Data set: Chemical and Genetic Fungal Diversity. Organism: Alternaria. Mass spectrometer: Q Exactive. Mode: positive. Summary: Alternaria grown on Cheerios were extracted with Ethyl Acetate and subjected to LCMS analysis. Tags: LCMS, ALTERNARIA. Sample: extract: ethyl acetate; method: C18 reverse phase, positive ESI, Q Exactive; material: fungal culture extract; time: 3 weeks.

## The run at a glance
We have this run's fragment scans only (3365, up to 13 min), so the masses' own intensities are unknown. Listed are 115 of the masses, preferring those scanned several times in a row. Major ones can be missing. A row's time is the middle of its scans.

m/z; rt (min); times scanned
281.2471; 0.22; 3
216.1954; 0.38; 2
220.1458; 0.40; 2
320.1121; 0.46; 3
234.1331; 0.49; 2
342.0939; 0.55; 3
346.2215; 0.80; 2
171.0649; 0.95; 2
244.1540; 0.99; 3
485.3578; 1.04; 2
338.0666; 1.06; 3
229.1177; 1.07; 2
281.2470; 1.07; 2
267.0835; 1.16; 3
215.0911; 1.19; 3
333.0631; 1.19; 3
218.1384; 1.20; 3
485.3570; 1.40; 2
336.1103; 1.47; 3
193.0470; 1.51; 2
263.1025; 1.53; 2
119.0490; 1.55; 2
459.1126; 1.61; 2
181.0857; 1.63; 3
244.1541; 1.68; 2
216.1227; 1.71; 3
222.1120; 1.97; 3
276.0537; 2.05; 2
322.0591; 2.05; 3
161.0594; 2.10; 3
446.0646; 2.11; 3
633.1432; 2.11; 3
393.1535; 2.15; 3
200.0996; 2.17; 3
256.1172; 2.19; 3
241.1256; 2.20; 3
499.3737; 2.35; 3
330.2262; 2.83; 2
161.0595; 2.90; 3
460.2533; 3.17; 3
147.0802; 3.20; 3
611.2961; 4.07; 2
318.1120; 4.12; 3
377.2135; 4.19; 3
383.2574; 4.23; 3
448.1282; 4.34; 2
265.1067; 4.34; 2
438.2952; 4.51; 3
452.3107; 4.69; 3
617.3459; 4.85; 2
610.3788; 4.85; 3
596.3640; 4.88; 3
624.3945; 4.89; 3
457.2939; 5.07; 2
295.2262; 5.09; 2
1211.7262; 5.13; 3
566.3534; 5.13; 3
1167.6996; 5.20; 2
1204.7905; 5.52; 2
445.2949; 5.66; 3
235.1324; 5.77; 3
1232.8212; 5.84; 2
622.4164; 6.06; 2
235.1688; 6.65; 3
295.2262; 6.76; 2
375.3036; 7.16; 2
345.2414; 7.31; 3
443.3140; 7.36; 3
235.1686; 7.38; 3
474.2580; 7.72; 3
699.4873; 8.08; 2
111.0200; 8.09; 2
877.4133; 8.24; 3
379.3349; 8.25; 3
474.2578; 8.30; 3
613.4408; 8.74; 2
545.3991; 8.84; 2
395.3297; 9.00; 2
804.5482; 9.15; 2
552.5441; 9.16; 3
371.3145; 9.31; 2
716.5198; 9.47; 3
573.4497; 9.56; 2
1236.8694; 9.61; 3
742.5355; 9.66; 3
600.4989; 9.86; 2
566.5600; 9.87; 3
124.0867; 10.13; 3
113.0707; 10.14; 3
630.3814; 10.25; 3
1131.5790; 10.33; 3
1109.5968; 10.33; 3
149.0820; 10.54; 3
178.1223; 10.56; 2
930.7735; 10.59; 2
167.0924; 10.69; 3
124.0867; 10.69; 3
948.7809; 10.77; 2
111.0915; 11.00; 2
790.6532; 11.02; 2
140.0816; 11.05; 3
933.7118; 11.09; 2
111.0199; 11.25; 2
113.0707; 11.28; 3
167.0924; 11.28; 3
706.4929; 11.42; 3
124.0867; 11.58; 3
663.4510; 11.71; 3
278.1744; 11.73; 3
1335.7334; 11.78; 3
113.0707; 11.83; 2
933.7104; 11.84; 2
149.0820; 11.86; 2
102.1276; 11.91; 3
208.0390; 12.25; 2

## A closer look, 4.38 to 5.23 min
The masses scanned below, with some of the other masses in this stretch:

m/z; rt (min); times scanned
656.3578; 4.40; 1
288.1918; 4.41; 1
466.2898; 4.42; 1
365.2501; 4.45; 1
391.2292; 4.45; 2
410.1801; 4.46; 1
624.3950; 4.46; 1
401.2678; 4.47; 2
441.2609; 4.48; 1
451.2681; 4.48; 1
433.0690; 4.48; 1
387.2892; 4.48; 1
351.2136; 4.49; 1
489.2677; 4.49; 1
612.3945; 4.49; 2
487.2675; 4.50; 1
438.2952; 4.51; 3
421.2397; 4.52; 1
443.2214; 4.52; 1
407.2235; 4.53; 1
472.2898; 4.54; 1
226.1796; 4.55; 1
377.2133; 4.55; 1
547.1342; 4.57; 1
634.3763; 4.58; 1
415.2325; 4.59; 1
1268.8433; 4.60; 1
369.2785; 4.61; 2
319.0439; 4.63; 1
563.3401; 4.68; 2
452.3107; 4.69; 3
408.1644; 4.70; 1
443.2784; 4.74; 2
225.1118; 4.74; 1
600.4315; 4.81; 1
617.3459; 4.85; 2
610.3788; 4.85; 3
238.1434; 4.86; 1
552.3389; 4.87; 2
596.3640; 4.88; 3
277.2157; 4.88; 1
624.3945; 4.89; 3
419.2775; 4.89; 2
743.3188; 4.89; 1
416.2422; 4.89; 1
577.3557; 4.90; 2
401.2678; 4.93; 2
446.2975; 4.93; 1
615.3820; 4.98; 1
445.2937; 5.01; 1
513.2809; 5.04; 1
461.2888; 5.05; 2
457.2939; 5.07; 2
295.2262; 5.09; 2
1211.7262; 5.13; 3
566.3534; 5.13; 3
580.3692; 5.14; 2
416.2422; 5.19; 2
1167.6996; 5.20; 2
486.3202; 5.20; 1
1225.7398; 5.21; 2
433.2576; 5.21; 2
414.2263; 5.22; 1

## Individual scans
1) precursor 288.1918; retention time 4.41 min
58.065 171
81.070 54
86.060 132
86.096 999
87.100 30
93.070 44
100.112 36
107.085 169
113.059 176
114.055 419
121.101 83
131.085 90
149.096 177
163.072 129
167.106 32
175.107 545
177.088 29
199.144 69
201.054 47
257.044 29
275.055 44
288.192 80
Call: Ion formula probably C13H26N3O4+. Likely class: Carboxylic acids and derivatives.
Peak assignments:
  m/z 58.065 C3H8N+
  m/z 81.070 C6H9+
  m/z 86.060 C4H8NO+
  m/z 86.096 C5H12N+
  m/z 93.070 C7H9+
  m/z 107.085 C8H11+
  m/z 113.059 C6H9O2+
  m/z 114.055 C5H8NO2+
  m/z 121.101 C9H13+
  m/z 131.085 C10H11+
  m/z 149.096 C10H13O+
  m/z 175.107 C7H15N2O3+
  m/z 199.144 C10H19N2O2+ (C3H7NO2 lost)
  m/z 288.192 C13H26N3O4+ (precursor)

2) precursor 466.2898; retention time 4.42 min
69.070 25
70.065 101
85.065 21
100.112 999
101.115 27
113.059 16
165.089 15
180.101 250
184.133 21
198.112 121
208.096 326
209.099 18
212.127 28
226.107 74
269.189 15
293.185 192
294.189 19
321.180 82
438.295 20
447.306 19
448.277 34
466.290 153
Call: Ion formula probably C24H40N3O6+.
Peak assignments:
  m/z 70.065 C4H8N+
  m/z 100.112 C6H14N+
  m/z 180.101 C10H14NO2+
  m/z 198.112 C10H16NO3+
  m/z 208.096 C11H14NO3+
  m/z 226.107 C11H16NO4+
  m/z 293.185 C16H25N2O3+
  m/z 321.180 C17H25N2O4+
  m/z 466.290 C24H40N3O6+ (precursor)

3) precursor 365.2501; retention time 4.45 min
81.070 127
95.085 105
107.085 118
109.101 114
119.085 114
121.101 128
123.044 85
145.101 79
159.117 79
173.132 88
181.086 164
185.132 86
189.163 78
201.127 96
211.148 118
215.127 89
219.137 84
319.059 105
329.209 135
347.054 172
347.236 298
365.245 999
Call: By mass alone: 173.132 C13H17+, 159.117 C12H15+, 145.101 C11H13+, 123.044 C7H7O2+, 121.101 C9H13+, 119.085 C9H11+, 109.101 C8H13+, 107.085 C8H11+, 95.085 C7H11+, 81.070 C6H9+. No confident formula. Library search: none.

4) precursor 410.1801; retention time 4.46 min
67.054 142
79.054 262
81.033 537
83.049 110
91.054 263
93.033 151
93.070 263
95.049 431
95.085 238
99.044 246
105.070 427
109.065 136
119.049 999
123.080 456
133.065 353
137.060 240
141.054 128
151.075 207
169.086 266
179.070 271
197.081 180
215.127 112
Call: Ion formula probably C20H28NO8+.
Candidates for C20H24O8 [M+NH4]+, with the chance of each:
  Vermiculine, CC(=O)CC1CCC(=O)C=CC(=O)OC(CC(C)=O)CCC(=O)C=CC(=O)O1 (0.21)
  Vermiculinic acid, CC(=O)C=CCCC(=O)C=CC(=O)OC(CCC(=O)C=CC(=O)O)CC(C)=O (0.13)
  other (0.66)
Peak assignments:
  m/z 67.054 C5H7+
  m/z 79.054 C6H7+
  m/z 81.033 C5H5O+
  m/z 83.049 C5H7O+
  m/z 91.054 C7H7+
  m/z 93.033 C6H5O+
  m/z 93.070 C7H9+
  m/z 95.049 C6H7O+
  m/z 95.085 C7H11+
  m/z 99.044 C5H7O2+
  m/z 105.070 C8H9+
  m/z 109.065 C7H9O+
  m/z 119.049 C8H7O+
  m/z 123.080 C8H11O+
  m/z 133.065 C9H9O+
  m/z 137.060 C8H9O2+
  m/z 141.054 C7H9O3+
  m/z 151.075 C9H11O2+
  m/z 169.086 C9H13O3+
  m/z 179.070 C10H11O3+
  m/z 197.081 C10H13O4+
  m/z 215.127 C11H19O4+

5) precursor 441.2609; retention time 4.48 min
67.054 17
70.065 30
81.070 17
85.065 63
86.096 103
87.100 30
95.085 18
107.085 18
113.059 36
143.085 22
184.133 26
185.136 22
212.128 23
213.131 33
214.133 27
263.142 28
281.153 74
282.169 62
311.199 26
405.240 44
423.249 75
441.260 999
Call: Neutral losses: 2 H2O to 405.240. By mass alone: 143.085 C11H11+, 113.059 C6H9O2+, 107.085 C8H11+, 95.085 C7H11+, 86.096 C5H12N+, 85.065 C5H9O+, 81.070 C6H9+, 70.065 C4H8N+, 67.054 C5H7+. Commonly read as 86.096 (leucine or isoleucine immonium), 70.065 (proline immonium), though other structures fit. No confident formula. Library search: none.

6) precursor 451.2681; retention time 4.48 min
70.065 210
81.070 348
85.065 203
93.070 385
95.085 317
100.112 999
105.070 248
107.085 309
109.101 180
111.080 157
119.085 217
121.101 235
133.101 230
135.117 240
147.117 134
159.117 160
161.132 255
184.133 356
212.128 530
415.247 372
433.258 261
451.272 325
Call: Neutral losses: H2O to 433.258, 2 H2O to 415.247. By mass alone: 161.132 C12H17+, 159.117 C12H15+, 147.117 C11H15+, 135.117 C10H15+, 133.101 C10H13+, 121.101 C9H13+, 119.085 C9H11+, 111.080 C7H11O+, 109.101 C8H13+, 107.085 C8H11+, 105.070 C8H9+, 100.112 C6H14N+, 95.085 C7H11+, 93.070 C7H9+, 85.065 C5H9O+, 81.070 C6H9+, 70.065 C4H8N+. Commonly read as 70.065 (proline immonium), though other structures fit. Ranked ion formulas (unconfirmed): C26H35N4O3+ 0.13. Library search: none.

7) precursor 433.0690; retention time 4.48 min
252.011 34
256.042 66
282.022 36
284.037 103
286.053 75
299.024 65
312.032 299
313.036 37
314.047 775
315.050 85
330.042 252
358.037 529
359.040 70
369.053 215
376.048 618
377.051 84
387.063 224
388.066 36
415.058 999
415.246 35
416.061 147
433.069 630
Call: Likely iron adduct ion: FeC18H21N2O7+.

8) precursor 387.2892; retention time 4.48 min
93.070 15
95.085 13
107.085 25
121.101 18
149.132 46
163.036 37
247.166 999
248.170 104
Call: Ion formula probably C25H39O3+. This scan alone may not settle the call.

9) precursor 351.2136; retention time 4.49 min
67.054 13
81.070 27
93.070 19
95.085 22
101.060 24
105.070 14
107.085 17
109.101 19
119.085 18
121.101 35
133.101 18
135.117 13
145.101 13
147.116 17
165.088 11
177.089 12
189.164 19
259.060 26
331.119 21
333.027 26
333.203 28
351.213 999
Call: Likely formula C18H32O5 ([M+Na]+, ion C18H32NaO5+). This scan alone may not settle the call.
Peak assignments:
  m/z 67.054 C5H7+
  m/z 81.070 C6H9+
  m/z 93.070 C7H9+
  m/z 95.085 C7H11+
  m/z 101.060 C5H9O2+
  m/z 105.070 C8H9+
  m/z 107.085 C8H11+
  m/z 109.101 C8H13+
  m/z 119.085 C9H11+
  m/z 121.101 C9H13+
  m/z 133.101 C10H13+
  m/z 135.117 C10H15+
  m/z 145.101 C11H13+
  m/z 147.116 C11H15+
  m/z 165.088 C8H14NaO2+
  m/z 177.089 C9H14NaO2+
  m/z 189.164 C14H21+
  m/z 333.203 C18H30NaO4+ (H2O lost)
  m/z 351.213 C18H32NaO5+ (precursor)

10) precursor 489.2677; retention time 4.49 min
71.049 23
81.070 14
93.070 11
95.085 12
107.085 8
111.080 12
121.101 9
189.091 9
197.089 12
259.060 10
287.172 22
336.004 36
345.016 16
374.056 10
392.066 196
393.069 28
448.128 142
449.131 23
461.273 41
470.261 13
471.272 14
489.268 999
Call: Ion formula probably C24H41O10+. Another ion of the same compound would help confirm this.

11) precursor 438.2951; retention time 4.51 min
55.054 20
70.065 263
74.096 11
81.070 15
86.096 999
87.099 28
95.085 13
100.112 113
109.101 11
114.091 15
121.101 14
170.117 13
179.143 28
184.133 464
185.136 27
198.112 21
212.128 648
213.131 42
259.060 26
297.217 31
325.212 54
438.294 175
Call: Likely formula C23H39N3O5 ([M+H]+, ion C23H40N3O5+). Likely class: Peptidomimetics.
Peak assignments:
  m/z 70.065 C4H8N+
  m/z 86.096 C5H12N+
  m/z 100.112 C6H14N+
  m/z 184.133 C10H18NO2+
  m/z 212.128 C11H18NO3+
  m/z 325.212 C17H29N2O4+
  m/z 438.294 C23H40N3O5+ (precursor)

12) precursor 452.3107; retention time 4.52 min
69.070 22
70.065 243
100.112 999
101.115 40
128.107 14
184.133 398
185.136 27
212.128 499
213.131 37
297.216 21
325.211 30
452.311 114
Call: Ion formula probably C24H42N3O5+. Likely class: Peptidomimetics.
Peak assignments:
  m/z 70.065 C4H8N+
  m/z 100.112 C6H14N+
  m/z 184.133 C10H18NO2+
  m/z 212.128 C11H18NO3+
  m/z 452.311 C24H42N3O5+ (precursor)

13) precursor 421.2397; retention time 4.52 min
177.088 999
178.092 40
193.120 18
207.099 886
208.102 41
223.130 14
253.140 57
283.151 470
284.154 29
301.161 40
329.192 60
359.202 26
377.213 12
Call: Likely COCOCN(COC)c1nc(N(COC)COC)nc(N(COC)COC)n1 (C16H32N6O7, [M+H]+).
Candidates for C16H32N6O7 [M+H]+, with the chance of each:
  COCOCN(COC)c1nc(N(COC)COC)nc(N(COC)COC)n1 (0.76)
  other (0.24)
Peak assignments:
  m/z 177.088 C7H9N6+
  m/z 207.099 C8H11N6O+
  m/z 301.161 C11H21N6O4+
  m/z 329.192 C13H25N6O4+ (C3H8O3 lost)

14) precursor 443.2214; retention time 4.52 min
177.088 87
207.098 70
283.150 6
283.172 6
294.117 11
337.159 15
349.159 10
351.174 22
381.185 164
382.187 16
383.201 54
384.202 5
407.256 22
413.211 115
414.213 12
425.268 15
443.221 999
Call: Elutes with scan 13, and together they fit one molecule, C16H32N6O7, as [M+H]+ there and [M+Na]+ here. Tentatively COCOCN(COC)c1nc(N(COC)COC)nc(N(COC)COC)n1 or a related isomer (C16H32N6O7, [M+Na]+).
Candidates for C16H32N6O7 [M+Na]+, with the chance of each:
  COCOCN(COC)c1nc(N(COC)COC)nc(N(COC)COC)n1 (0.20)
  COCN(COC)c1nc(N(COC)COC)nc(N(COC)COCCO)n1 (in silico) (0.04)
  other (0.76)
Peak assignments:
  m/z 294.117 C10H17N5NaO4+
  m/z 337.159 C12H22N6NaO4+
  m/z 351.174 C13H24N6NaO4+ (C3H8O3 lost)
  m/z 381.185 C14H26N6NaO5+ (C2H6O2 lost)
  m/z 383.201 C14H28N6NaO5+ (C2H4O2 lost)
  m/z 413.211 C15H30N6NaO6+ (CH2O lost)
  m/z 443.221 C16H32N6NaO7+ (precursor)

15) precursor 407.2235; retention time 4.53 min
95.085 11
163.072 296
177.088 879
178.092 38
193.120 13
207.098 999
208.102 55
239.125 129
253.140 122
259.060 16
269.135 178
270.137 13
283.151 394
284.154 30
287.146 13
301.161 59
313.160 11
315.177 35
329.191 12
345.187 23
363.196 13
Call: Likely formula C15H30N6O7 ([M+H]+, ion C15H31N6O7+).
Candidates for C15H30N6O7 [M+H]+, with the chance of each:
  COCOCN(COC)c1nc(N(CO)COC)nc(N(COC)COC)n1 (0.49)
  other (0.51)
Peak assignments:
  m/z 163.072 C6H7N6+
  m/z 177.088 C7H9N6+
  m/z 207.098 C8H11N6O+
  m/z 301.161 C11H21N6O4+

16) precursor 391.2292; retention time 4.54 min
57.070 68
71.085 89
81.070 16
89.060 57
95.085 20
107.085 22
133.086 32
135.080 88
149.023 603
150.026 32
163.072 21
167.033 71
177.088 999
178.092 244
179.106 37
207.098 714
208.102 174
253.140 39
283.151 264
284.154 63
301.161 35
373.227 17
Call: Likely Hexa(methoxymethyl)melamine, COCN(COC)c1nc(N(COC)COC)nc(N(COC)COC)n1 (C15H30N6O6, [M+H]+). Likely class: Organonitrogen compounds.
Candidates for C15H30N6O6 [M+H]+, with the chance of each:
  Hexa(methoxymethyl)melamine, COCN(COC)c1nc(N(COC)COC)nc(N(COC)COC)n1 (0.76)
  other (0.24)
Peak assignments:
  m/z 57.070 C4H9+
  m/z 71.085 C5H11+
  m/z 89.060 C4H9O2+
  m/z 135.080 C9H11O+
  m/z 149.023 C8H5O3+
  m/z 167.033 C8H7O4+
  m/z 177.088 C7H9N6+
  m/z 207.098 C8H11N6O+

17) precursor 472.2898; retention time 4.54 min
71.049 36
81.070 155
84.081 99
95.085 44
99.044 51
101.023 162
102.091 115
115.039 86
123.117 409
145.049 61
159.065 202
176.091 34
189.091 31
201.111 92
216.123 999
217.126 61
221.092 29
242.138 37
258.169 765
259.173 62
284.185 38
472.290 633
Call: Ion formula probably C24H42NO8+. This scan alone may not settle the call.
Peak assignments:
  m/z 81.070 C6H9+
  m/z 84.081 C5H10N+
  m/z 95.085 C7H11+
  m/z 99.044 C5H7O2+
  m/z 101.023 C4H5O3+
  m/z 102.091 C5H12NO+
  m/z 115.039 C5H7O3+
  m/z 123.117 C9H15+
  m/z 145.049 C6H9O4+
  m/z 159.065 C7H11O4+
  m/z 201.111 C10H17O4+
  m/z 216.123 C10H18NO4+
  m/z 258.169 C13H24NO4+
  m/z 472.290 C24H42NO8+ (precursor)

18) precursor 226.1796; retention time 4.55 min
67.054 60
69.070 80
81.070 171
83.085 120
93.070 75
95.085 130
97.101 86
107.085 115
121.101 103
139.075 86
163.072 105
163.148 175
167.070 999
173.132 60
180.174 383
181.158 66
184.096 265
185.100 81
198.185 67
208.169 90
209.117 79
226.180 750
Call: Ion formula C13H24NO2+; adduct and structure open.

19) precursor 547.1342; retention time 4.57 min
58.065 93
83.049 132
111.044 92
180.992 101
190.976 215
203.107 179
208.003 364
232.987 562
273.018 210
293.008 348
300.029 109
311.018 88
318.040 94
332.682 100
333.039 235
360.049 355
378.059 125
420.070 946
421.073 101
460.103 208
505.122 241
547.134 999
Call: By mass alone: 111.044 C6H7O2+, 83.049 C5H7O+, 58.065 C3H8N+. No confident formula. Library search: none.

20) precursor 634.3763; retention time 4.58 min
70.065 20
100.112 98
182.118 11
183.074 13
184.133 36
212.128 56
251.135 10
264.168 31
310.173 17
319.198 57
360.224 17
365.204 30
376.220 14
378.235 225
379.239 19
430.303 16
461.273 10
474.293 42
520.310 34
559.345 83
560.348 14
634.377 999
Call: Likely formula C30H53N5O8 ([M+Na]+, ion C30H53N5NaO8+).
Peak assignments:
  m/z 70.065 C4H8N+
  m/z 100.112 C6H14N+
  m/z 182.118 C10H16NO2+
  m/z 183.074 C6H12N2NaO3+
  m/z 184.133 C10H18NO2+
  m/z 212.128 C11H18NO3+
  m/z 264.168 C12H23N3NaO2+
  m/z 310.173 C13H25N3NaO4+
  m/z 319.198 C16H28N2NaO3+
  m/z 365.204 C17H30N2NaO5+
  m/z 474.293 C24H41N3NaO5+
  m/z 559.345 C28H48N4NaO6+ (C2H5NO2 lost)
  m/z 634.377 C30H53N5NaO8+ (precursor)

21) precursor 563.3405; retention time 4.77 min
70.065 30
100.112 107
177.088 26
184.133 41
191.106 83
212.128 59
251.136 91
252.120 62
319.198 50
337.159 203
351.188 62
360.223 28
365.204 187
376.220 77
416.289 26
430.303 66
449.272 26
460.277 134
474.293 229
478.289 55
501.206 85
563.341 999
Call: Likely formula C27H48N4O7 ([M+Na]+, ion C27H48N4NaO7+).
Peak assignments:
  m/z 70.065 C4H8N+
  m/z 100.112 C6H14N+
  m/z 177.088 C9H14NaO2+
  m/z 184.133 C10H18NO2+
  m/z 191.106 C12H15O2+
  m/z 212.128 C11H18NO3+
  m/z 251.136 C11H20N2NaO3+
  m/z 252.120 C11H19NNaO4+
  m/z 337.159 C14H24N3NaO5+•
  m/z 365.204 C17H30N2NaO5+
  m/z 376.220 C18H31N3NaO4+
  m/z 416.289 C24H38N3O3+
  m/z 430.303 C23H41N3NaO3+
  m/z 449.272 C21H38N4NaO5+
  m/z 460.277 C23H39N3NaO5+
  m/z 474.293 C24H41N3NaO5+ (C3H7NO2 lost)
  m/z 563.341 C27H48N4NaO7+ (precursor)

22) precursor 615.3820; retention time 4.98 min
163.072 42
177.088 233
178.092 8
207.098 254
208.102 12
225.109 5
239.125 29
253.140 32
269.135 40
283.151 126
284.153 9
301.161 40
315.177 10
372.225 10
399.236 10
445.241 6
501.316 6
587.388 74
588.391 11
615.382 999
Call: Likely formula C30H52N6O6 ([M+Na]+, ion C30H52N6NaO6+). Another ion of the same compound would help confirm this.
Peak assignments:
  m/z 587.388 C29H52N6NaO5+ (CO lost)
  m/z 615.382 C30H52N6NaO6+ (precursor)

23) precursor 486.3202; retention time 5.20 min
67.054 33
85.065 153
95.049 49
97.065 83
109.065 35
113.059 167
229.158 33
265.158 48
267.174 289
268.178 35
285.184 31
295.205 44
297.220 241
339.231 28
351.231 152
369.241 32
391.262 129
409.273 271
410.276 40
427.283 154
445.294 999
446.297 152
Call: Ion formula C29H44NO5+; adduct and structure open. Another ion of the same compound would help confirm this.
Peak assignments:
  m/z 85.065 C5H9O+
  m/z 95.049 C6H7O+
  m/z 97.065 C6H9O+
  m/z 113.059 C6H9O2+
  m/z 265.158 C19H21O+
  m/z 267.174 C19H23O+
  m/z 295.205 C21H27O+
  m/z 297.220 C21H29O+
  m/z 351.231 C24H31O2+
  m/z 391.262 C27H35O2+
  m/z 409.273 C27H37O3+ (C2H7NO2 lost)
  m/z 427.283 C27H39O4+ (C2H5NO lost)
  m/z 445.294 C27H41O5+ (C2H3N lost)

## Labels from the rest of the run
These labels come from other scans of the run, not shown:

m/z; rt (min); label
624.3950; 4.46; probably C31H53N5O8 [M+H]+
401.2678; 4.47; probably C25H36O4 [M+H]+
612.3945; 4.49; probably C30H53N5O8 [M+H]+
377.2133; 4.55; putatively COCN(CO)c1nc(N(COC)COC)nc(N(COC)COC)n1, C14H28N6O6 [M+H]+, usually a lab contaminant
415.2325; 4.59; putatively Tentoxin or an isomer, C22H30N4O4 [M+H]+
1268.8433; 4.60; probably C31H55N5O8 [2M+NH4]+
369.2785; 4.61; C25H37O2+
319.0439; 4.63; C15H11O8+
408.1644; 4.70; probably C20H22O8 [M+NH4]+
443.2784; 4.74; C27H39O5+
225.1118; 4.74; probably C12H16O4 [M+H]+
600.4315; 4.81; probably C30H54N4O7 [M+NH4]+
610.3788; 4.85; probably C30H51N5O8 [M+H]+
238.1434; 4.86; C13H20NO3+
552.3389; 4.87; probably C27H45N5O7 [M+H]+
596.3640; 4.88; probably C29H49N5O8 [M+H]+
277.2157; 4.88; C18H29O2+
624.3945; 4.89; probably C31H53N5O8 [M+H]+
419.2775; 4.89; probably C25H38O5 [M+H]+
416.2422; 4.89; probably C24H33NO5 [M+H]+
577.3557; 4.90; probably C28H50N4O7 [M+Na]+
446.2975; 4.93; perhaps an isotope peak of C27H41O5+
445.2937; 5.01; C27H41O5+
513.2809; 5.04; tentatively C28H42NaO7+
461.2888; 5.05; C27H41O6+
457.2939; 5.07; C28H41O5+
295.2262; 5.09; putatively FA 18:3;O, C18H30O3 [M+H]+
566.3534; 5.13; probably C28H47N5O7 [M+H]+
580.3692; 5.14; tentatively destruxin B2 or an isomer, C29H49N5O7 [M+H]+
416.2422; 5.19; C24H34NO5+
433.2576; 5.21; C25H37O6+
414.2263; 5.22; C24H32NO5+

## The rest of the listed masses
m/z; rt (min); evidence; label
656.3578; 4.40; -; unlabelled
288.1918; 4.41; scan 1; tentatively C13H26N3O4+
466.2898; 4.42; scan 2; tentatively C24H40N3O6+
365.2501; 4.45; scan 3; unlabelled
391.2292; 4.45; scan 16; likely Hexa(methoxymethyl)melamine, C15H30N6O6 [M+H]+, usually a lab contaminant
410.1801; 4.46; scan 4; tentatively C20H28NO8+
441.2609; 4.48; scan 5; unlabelled
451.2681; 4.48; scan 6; unlabelled
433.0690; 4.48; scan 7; probably an iron adduct ion
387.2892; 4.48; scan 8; tentatively C25H39O3+
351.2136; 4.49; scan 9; probably C18H32O5 [M+Na]+
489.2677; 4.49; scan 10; tentatively C24H41O10+
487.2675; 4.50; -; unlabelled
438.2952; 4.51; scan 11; probably C23H39N3O5 [M+H]+
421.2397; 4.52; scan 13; likely COCOCN(COC)c1nc(N(COC)COC)nc(N(COC)COC)n1, C16H32N6O7 [M+H]+, usually a lab contaminant
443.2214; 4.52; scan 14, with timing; probably [M+Na]+ of the molecule that gives 421.2397 (likely COCOCN(COC)c1nc(N(COC)COC)nc(N(COC)COC)n1), usually a lab contaminant
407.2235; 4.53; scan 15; probably C15H30N6O7 [M+H]+
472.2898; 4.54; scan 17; tentatively C24H42NO8+
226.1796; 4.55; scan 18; probably C13H24NO2+
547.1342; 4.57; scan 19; unlabelled
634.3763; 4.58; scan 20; probably C30H53N5O8 [M+Na]+
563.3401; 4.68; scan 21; probably C27H48N4O7 [M+Na]+
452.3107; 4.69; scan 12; tentatively C24H42N3O5+
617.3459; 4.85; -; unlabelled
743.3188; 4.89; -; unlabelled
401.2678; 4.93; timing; probably [M+H-H2O]+ of the molecule that gives 419.2775 (C25H38O5)
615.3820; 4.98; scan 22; probably C30H52N6O6 [M+Na]+
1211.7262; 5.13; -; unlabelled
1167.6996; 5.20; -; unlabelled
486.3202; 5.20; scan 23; probably C29H44NO5+
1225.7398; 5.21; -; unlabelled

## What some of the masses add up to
- At 4.52 min, 2 masses probably come from one molecule, likely COCOCN(COC)c1nc(N(COC)COC)nc(N(COC)COC)n1 (C16H32N6O7), usually a lab contaminant: 421.2397 [M+H]+ and 443.2214 [M+Na]+.
- At 4.89 min, 2 masses probably come from one molecule, C25H38O5: 419.2775 [M+H]+ and 401.2678 [M+H-H2O]+.